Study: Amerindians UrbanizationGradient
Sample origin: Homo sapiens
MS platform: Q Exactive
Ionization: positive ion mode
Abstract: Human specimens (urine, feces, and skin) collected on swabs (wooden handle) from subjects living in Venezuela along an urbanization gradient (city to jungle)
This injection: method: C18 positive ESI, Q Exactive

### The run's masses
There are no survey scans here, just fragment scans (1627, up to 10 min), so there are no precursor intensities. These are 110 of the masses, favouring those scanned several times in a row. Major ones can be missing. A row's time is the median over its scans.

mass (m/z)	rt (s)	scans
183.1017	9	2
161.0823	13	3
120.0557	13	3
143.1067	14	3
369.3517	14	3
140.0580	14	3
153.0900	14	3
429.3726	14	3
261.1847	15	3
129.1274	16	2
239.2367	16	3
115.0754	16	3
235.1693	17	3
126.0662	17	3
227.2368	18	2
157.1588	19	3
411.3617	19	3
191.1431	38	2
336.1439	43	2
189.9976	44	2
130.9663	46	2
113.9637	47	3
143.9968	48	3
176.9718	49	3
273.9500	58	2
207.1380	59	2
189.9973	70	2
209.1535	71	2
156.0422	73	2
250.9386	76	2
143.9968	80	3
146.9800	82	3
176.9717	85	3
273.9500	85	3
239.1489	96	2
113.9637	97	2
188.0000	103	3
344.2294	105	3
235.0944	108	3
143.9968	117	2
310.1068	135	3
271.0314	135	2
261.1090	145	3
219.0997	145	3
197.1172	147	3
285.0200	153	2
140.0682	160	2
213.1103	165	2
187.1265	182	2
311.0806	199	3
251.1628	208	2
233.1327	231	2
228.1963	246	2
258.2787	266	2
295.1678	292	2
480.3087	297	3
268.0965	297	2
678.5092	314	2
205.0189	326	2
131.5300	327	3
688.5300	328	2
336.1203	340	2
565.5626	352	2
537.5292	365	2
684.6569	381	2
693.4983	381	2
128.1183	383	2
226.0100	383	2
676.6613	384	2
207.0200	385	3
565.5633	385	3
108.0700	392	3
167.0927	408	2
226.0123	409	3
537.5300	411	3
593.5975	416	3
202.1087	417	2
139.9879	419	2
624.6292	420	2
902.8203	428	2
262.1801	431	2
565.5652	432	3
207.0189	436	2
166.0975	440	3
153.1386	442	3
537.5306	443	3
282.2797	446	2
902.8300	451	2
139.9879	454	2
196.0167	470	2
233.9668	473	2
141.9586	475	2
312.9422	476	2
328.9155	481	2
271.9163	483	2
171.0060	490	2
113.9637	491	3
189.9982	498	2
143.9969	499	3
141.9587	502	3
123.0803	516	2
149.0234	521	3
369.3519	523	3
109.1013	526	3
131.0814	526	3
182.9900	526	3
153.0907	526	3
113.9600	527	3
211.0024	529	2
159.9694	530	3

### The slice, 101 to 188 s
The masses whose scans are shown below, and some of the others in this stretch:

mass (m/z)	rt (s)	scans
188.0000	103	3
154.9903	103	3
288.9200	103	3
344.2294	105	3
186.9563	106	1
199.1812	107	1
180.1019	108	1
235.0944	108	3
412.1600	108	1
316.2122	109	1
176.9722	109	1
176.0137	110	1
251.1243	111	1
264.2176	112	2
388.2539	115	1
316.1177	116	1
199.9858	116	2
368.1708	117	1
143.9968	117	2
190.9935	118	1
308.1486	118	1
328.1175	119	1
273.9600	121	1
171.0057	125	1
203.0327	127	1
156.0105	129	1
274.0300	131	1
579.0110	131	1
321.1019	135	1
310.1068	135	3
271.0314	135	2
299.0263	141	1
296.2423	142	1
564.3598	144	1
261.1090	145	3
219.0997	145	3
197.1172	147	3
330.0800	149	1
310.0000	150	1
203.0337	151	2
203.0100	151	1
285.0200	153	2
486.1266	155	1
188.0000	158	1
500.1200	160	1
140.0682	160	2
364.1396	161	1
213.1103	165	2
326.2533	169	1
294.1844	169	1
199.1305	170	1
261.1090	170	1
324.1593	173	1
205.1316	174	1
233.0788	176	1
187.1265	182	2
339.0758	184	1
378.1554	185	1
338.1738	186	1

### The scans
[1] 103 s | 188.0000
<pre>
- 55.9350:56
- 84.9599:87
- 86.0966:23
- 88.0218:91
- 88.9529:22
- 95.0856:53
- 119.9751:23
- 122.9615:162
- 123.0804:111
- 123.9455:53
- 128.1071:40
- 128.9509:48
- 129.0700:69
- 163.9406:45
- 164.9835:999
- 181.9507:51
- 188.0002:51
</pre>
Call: No confident formula. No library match.

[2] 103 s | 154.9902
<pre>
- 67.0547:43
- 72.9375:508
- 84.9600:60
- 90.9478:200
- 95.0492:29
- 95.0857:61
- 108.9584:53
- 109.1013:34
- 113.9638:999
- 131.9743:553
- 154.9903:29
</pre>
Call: Likely inorganic or metal-containing ion.

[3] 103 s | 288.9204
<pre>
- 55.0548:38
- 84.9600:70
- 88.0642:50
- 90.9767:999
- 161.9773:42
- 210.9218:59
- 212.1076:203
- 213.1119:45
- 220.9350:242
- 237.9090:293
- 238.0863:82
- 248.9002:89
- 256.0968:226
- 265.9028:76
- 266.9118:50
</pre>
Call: Likely inorganic or metal-containing ion.

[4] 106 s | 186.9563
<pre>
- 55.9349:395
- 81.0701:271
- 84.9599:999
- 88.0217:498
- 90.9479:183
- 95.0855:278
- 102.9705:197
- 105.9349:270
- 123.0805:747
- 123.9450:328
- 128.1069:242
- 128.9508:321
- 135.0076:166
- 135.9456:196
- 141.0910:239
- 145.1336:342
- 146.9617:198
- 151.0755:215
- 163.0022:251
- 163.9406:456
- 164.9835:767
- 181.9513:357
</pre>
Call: Likely inorganic or metal-containing ion.

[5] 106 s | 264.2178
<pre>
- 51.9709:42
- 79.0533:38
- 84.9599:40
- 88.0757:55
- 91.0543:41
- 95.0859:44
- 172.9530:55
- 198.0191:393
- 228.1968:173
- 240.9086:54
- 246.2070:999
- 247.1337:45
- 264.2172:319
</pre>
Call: Ion C13H30NO4+, likely [M+H]+ of C13H29NO4; structure open.
Fragment ions:
88.0757 C4H10NO+
91.0543 C7H7+
95.0859 C7H11+
228.1968 C13H26NO2+ (loss of 2 H2O)
246.2070 C13H28NO3+ (loss of H2O)
264.2172 C13H30NO4+ precursor

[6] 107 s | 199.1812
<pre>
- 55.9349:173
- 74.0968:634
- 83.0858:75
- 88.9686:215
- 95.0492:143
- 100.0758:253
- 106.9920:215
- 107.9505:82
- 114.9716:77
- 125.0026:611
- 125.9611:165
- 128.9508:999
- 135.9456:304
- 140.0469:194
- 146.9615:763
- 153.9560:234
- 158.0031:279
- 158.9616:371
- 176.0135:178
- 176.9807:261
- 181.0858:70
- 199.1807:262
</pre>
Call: Ion formula probably C11H23N2O+. This scan alone may not settle the call. Much of the strong signal is not assigned to this ion.

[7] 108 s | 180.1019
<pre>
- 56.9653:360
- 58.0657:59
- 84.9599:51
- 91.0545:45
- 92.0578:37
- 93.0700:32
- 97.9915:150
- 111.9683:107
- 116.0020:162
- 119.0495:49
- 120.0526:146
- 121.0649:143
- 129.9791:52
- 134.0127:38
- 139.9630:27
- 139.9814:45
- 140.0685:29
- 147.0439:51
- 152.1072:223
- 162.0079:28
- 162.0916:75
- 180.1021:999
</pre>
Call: The ion is C10H14NO2+.

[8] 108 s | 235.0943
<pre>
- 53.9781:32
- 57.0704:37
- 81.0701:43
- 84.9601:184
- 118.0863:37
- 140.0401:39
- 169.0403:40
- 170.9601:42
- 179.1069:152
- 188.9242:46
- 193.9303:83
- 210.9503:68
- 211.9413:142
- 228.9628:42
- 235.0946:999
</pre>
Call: The ion is C11H16NaO4+. Another ion of the same compound would help confirm this.

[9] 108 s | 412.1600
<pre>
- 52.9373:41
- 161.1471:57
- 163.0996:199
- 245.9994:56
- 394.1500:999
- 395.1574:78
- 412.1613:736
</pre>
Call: Precursor loses H2O to 394.1500. Candidate ion formulas, none certain: C19H26NO9+, score 0.87. The first would be C19H25NO9 as [M+H]+. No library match.

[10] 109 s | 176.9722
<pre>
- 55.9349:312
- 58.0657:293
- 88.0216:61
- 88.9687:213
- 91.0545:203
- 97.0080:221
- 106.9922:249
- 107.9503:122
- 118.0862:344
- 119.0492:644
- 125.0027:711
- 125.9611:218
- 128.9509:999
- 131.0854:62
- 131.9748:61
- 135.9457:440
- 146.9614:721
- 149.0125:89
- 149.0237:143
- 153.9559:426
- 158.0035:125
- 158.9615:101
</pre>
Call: Reads as iron adduct ion (FeC3H7NO4+).

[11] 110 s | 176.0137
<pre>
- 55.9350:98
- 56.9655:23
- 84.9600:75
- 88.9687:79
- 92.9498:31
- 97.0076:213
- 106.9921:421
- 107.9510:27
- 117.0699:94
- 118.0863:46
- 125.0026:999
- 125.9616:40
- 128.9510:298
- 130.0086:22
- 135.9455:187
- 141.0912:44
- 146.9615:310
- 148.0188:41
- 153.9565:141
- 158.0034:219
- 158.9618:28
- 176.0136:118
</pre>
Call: Precursor loses H2O to 158.0034. No confident formula. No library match.

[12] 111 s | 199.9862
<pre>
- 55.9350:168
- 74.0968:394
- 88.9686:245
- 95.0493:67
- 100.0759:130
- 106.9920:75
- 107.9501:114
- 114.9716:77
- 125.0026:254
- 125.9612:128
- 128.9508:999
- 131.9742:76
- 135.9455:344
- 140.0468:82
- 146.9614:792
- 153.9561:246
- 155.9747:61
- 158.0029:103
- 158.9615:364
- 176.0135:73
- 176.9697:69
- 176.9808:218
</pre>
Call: Likely inorganic or metal-containing ion.

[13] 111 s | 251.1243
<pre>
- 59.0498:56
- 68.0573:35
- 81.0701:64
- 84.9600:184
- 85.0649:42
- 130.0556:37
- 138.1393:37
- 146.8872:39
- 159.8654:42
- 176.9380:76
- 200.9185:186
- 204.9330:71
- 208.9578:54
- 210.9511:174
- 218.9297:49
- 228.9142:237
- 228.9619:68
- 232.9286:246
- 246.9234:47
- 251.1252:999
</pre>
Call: Likely inorganic or metal-containing ion.

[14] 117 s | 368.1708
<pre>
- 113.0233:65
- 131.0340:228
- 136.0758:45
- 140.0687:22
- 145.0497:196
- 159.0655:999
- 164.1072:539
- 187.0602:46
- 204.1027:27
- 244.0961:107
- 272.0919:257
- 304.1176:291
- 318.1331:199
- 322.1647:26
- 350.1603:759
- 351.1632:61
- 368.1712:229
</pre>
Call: Ion C18H26NO7+, likely [M+H]+ of C18H25NO7; structure open.
Fragment ions:
113.0233 C5H5O3+
131.0340 C5H7O4+
136.0758 C8H10NO+
145.0497 C6H9O4+
159.0655 C7H11O4+
164.1072 C10H14NO+
187.0602 C8H11O5+
272.0919 C15H14NO4+
304.1176 C16H18NO5+
318.1331 C17H20NO5+
350.1603 C18H24NO6+ (loss of H2O)
368.1712 C18H26NO7+ precursor

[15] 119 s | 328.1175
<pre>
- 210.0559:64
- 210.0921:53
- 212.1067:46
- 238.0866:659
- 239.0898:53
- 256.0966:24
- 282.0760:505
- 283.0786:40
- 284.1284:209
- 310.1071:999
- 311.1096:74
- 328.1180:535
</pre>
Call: Ion C18H18NO5+, likely [M+H]+ of C18H17NO5; structure open.
Fragment ions:
210.0559 C13H8NO2+
210.0921 C14H12NO+
212.1067 C14H14NO+
238.0866 C15H12NO2+ (loss of C3H6O3)
282.0760 C16H12NO4+ (loss of C2H6O)
284.1284 C17H18NO3+ (loss of CO2)
310.1071 C18H16NO4+ (loss of H2O)
328.1180 C18H18NO5+ precursor

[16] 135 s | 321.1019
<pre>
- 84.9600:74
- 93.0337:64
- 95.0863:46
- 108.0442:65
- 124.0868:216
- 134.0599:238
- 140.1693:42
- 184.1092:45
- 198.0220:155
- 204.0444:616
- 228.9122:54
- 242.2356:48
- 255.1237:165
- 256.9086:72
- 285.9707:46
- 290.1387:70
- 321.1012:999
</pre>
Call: N4-Acetylsulfamethazine, CC(=O)Nc1ccc(S(=O)(=O)Nc2nc(C)cc(C)n2)cc1; C14H16N4O3S, [M+H]+. No standard was run.
Candidates for C14H16N4O3S [M+H]+, with the chance of each:
96% N4-Acetylsulfamethazine, CC(=O)Nc1ccc(S(=O)(=O)Nc2nc(C)cc(C)n2)cc1
4% not listed
Fragment ions:
93.0337 C6H5O+
95.0863 C7H11+
108.0442 C6H6NO+
124.0868 C6H10N3+ (piece *Nc1nc(C)cc(C)n1)
134.0599 C8H8NO+ (piece *c1ccc(NC(C)=O)cc1)
184.1092 C8H14N3O2+
198.0220 C8H8NO3S+ (piece *S(=O)(=O)c1ccc(NC(C)=O)cc1)
204.0444 C6H10N3O3S+
255.1237 C14H15N4O+ (loss of H2O2S)
321.1012 C14H17N4O3S+ precursor

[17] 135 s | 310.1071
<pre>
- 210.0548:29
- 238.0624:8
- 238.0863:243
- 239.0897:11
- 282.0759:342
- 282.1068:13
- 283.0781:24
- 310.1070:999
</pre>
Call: Ion formula probably C18H16NO4+.
Fragment ions:
210.0548 C13H8NO2+
238.0863 C15H12NO2+ (loss of C3H4O2)
282.0759 C16H12NO4+ (loss of C2H4)
310.1070 C18H16NO4+ precursor

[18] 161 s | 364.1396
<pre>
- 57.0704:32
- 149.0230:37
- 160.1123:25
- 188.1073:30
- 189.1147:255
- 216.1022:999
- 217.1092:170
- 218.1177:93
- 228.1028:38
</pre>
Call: Ion formula probably C18H22NO7+. Another ion of the same compound would help confirm this.
Fragment ions:
189.1147 C12H15NO+•
216.1022 C13H14NO2+
217.1092 C13H15NO2+•
218.1177 C13H16NO2+

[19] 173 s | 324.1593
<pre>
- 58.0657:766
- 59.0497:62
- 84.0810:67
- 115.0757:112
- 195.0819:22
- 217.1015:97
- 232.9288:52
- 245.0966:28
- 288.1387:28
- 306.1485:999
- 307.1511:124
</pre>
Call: Ion C20H22NO3+, likely [M+H]+ of C20H21NO3; structure open.
Fragment ions:
58.0657 C3H8N+
59.0497 C3H7O+
84.0810 C5H10N+
115.0757 C6H11O2+
217.1015 C17H13+
306.1485 C20H20NO2+ (loss of H2O)

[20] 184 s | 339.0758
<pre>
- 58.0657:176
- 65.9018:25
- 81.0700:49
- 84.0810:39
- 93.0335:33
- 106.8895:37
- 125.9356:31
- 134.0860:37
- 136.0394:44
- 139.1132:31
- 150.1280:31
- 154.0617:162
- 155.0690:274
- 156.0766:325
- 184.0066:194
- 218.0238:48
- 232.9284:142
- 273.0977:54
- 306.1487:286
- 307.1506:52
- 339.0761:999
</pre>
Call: Tentatively COc1cc(NS(=O)(=O)c2ccc(NC=O)cc2)nc(OC)n1 or a related isomer (C13H14N4O5S, [M+H]+).
Candidates for C13H14N4O5S [M+H]+, with the chance of each:
41% COc1cc(NS(=O)(=O)c2ccc(NC=O)cc2)nc(OC)n1
8% COc1cc(OC)nc(NS(=O)(=O)c2ccc(NC=O)cc2)n1 (in silico)
51% not listed
Fragment ions:
58.0657 C3H8N+
81.0700 C6H9+
84.0810 C5H10N+
93.0335 C6H5O+
136.0394 C7H6NO2+
154.0617 C6H8N3O2+
155.0690 C6H9N3O2+•
156.0766 C6H10N3O2+
184.0066 C7H6NO3S+
218.0238 C6H8N3O4S+
273.0977 C13H13N4O3+ (loss of H2O2S)
339.0761 C13H15N4O5S+ precursor

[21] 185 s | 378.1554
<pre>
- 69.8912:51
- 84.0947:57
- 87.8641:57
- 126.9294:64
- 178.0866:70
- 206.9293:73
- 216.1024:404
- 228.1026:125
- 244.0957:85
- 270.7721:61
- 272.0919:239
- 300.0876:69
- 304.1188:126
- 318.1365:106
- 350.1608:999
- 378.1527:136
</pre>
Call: Ion C19H24NO7+, likely [M+H]+ of C19H23NO7; structure open.
Fragment ions:
178.0866 C10H12NO2+
216.1024 C13H14NO2+
228.1026 C14H14NO2+
272.0919 C15H14NO4+
300.0876 C16H14NO5+
304.1188 C16H18NO5+ (loss of C3H6O2)
350.1608 C18H24NO6+ (loss of CO)
378.1527 C19H24NO7+ precursor

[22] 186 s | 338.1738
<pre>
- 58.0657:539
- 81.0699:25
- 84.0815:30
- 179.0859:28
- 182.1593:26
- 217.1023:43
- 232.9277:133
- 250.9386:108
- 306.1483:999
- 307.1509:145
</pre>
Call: Ion C21H24NO3+, likely [M+H]+ of C21H23NO3; structure open.
Fragment ions:
58.0657 C3H8N+
217.1023 C17H13+
306.1483 C20H20NO2+ (loss of CH4O)

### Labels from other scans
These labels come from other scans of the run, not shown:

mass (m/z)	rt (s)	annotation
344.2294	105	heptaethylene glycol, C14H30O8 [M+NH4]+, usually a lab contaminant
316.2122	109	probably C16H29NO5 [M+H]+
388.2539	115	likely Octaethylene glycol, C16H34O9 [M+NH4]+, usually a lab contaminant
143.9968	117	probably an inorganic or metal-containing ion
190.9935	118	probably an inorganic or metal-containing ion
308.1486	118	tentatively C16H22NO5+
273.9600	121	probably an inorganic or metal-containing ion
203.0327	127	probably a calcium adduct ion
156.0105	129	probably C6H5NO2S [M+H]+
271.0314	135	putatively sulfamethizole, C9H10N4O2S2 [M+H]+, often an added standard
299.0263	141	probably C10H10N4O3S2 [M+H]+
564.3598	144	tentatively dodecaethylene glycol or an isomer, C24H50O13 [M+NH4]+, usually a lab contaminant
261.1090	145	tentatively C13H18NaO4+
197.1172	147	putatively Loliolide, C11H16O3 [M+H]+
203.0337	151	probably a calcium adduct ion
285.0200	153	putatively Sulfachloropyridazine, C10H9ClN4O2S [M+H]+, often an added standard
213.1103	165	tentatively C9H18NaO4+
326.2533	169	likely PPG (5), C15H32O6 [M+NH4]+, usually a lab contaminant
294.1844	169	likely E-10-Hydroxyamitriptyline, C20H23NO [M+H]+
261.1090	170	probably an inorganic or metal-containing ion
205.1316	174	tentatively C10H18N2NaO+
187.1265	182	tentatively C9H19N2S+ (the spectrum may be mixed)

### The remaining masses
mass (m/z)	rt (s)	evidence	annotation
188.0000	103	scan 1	unlabelled
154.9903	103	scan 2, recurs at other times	probably an inorganic or metal-containing ion (perhaps background, or a peak's tail)
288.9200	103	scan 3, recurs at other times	probably an inorganic or metal-containing ion (perhaps background, or a peak's tail)
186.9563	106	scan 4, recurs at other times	probably an inorganic or metal-containing ion (perhaps background, or a peak's tail)
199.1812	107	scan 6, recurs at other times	tentatively C11H23N2O+ (the spectrum may be mixed) (perhaps background, or a peak's tail)
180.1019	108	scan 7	probably C10H14NO2+
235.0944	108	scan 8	probably C11H16NaO4+
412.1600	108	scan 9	unlabelled
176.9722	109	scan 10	probably an iron adduct ion
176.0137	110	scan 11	unlabelled
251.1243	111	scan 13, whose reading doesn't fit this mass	unlabelled
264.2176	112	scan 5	probably C13H29NO4 [M+H]+
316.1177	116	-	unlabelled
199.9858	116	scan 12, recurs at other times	probably an inorganic or metal-containing ion (perhaps background, or a peak's tail)
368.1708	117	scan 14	probably C18H25NO7 [M+H]+
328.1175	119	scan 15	probably C18H17NO5 [M+H]+
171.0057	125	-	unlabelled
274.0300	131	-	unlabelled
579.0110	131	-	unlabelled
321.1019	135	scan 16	N4-Acetylsulfamethazine, C14H16N4O3S [M+H]+
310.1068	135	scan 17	tentatively C18H16NO4+
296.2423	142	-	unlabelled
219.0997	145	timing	probably [M+Na]+ of the molecule that gives 197.1172 (putatively Loliolide)
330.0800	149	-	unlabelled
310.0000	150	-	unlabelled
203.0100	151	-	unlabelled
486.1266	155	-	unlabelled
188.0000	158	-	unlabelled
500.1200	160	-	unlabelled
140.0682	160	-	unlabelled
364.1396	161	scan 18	tentatively C18H22NO7+
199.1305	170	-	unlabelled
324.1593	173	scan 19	probably C20H21NO3 [M+H]+
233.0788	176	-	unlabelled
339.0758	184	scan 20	tentatively COc1cc(NS(=O)(=O)c2ccc(NC=O)cc2)nc(OC)n1 or an isomer, C13H14N4O5S [M+H]+
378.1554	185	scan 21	probably C19H23NO7 [M+H]+
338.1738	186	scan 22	probably C21H23NO3 [M+H]+

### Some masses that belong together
- At 147 s, 2 masses probably come from one molecule, putatively Loliolide (C11H16O3): 197.1172 [M+H]+ and 219.0997 [M+Na]+.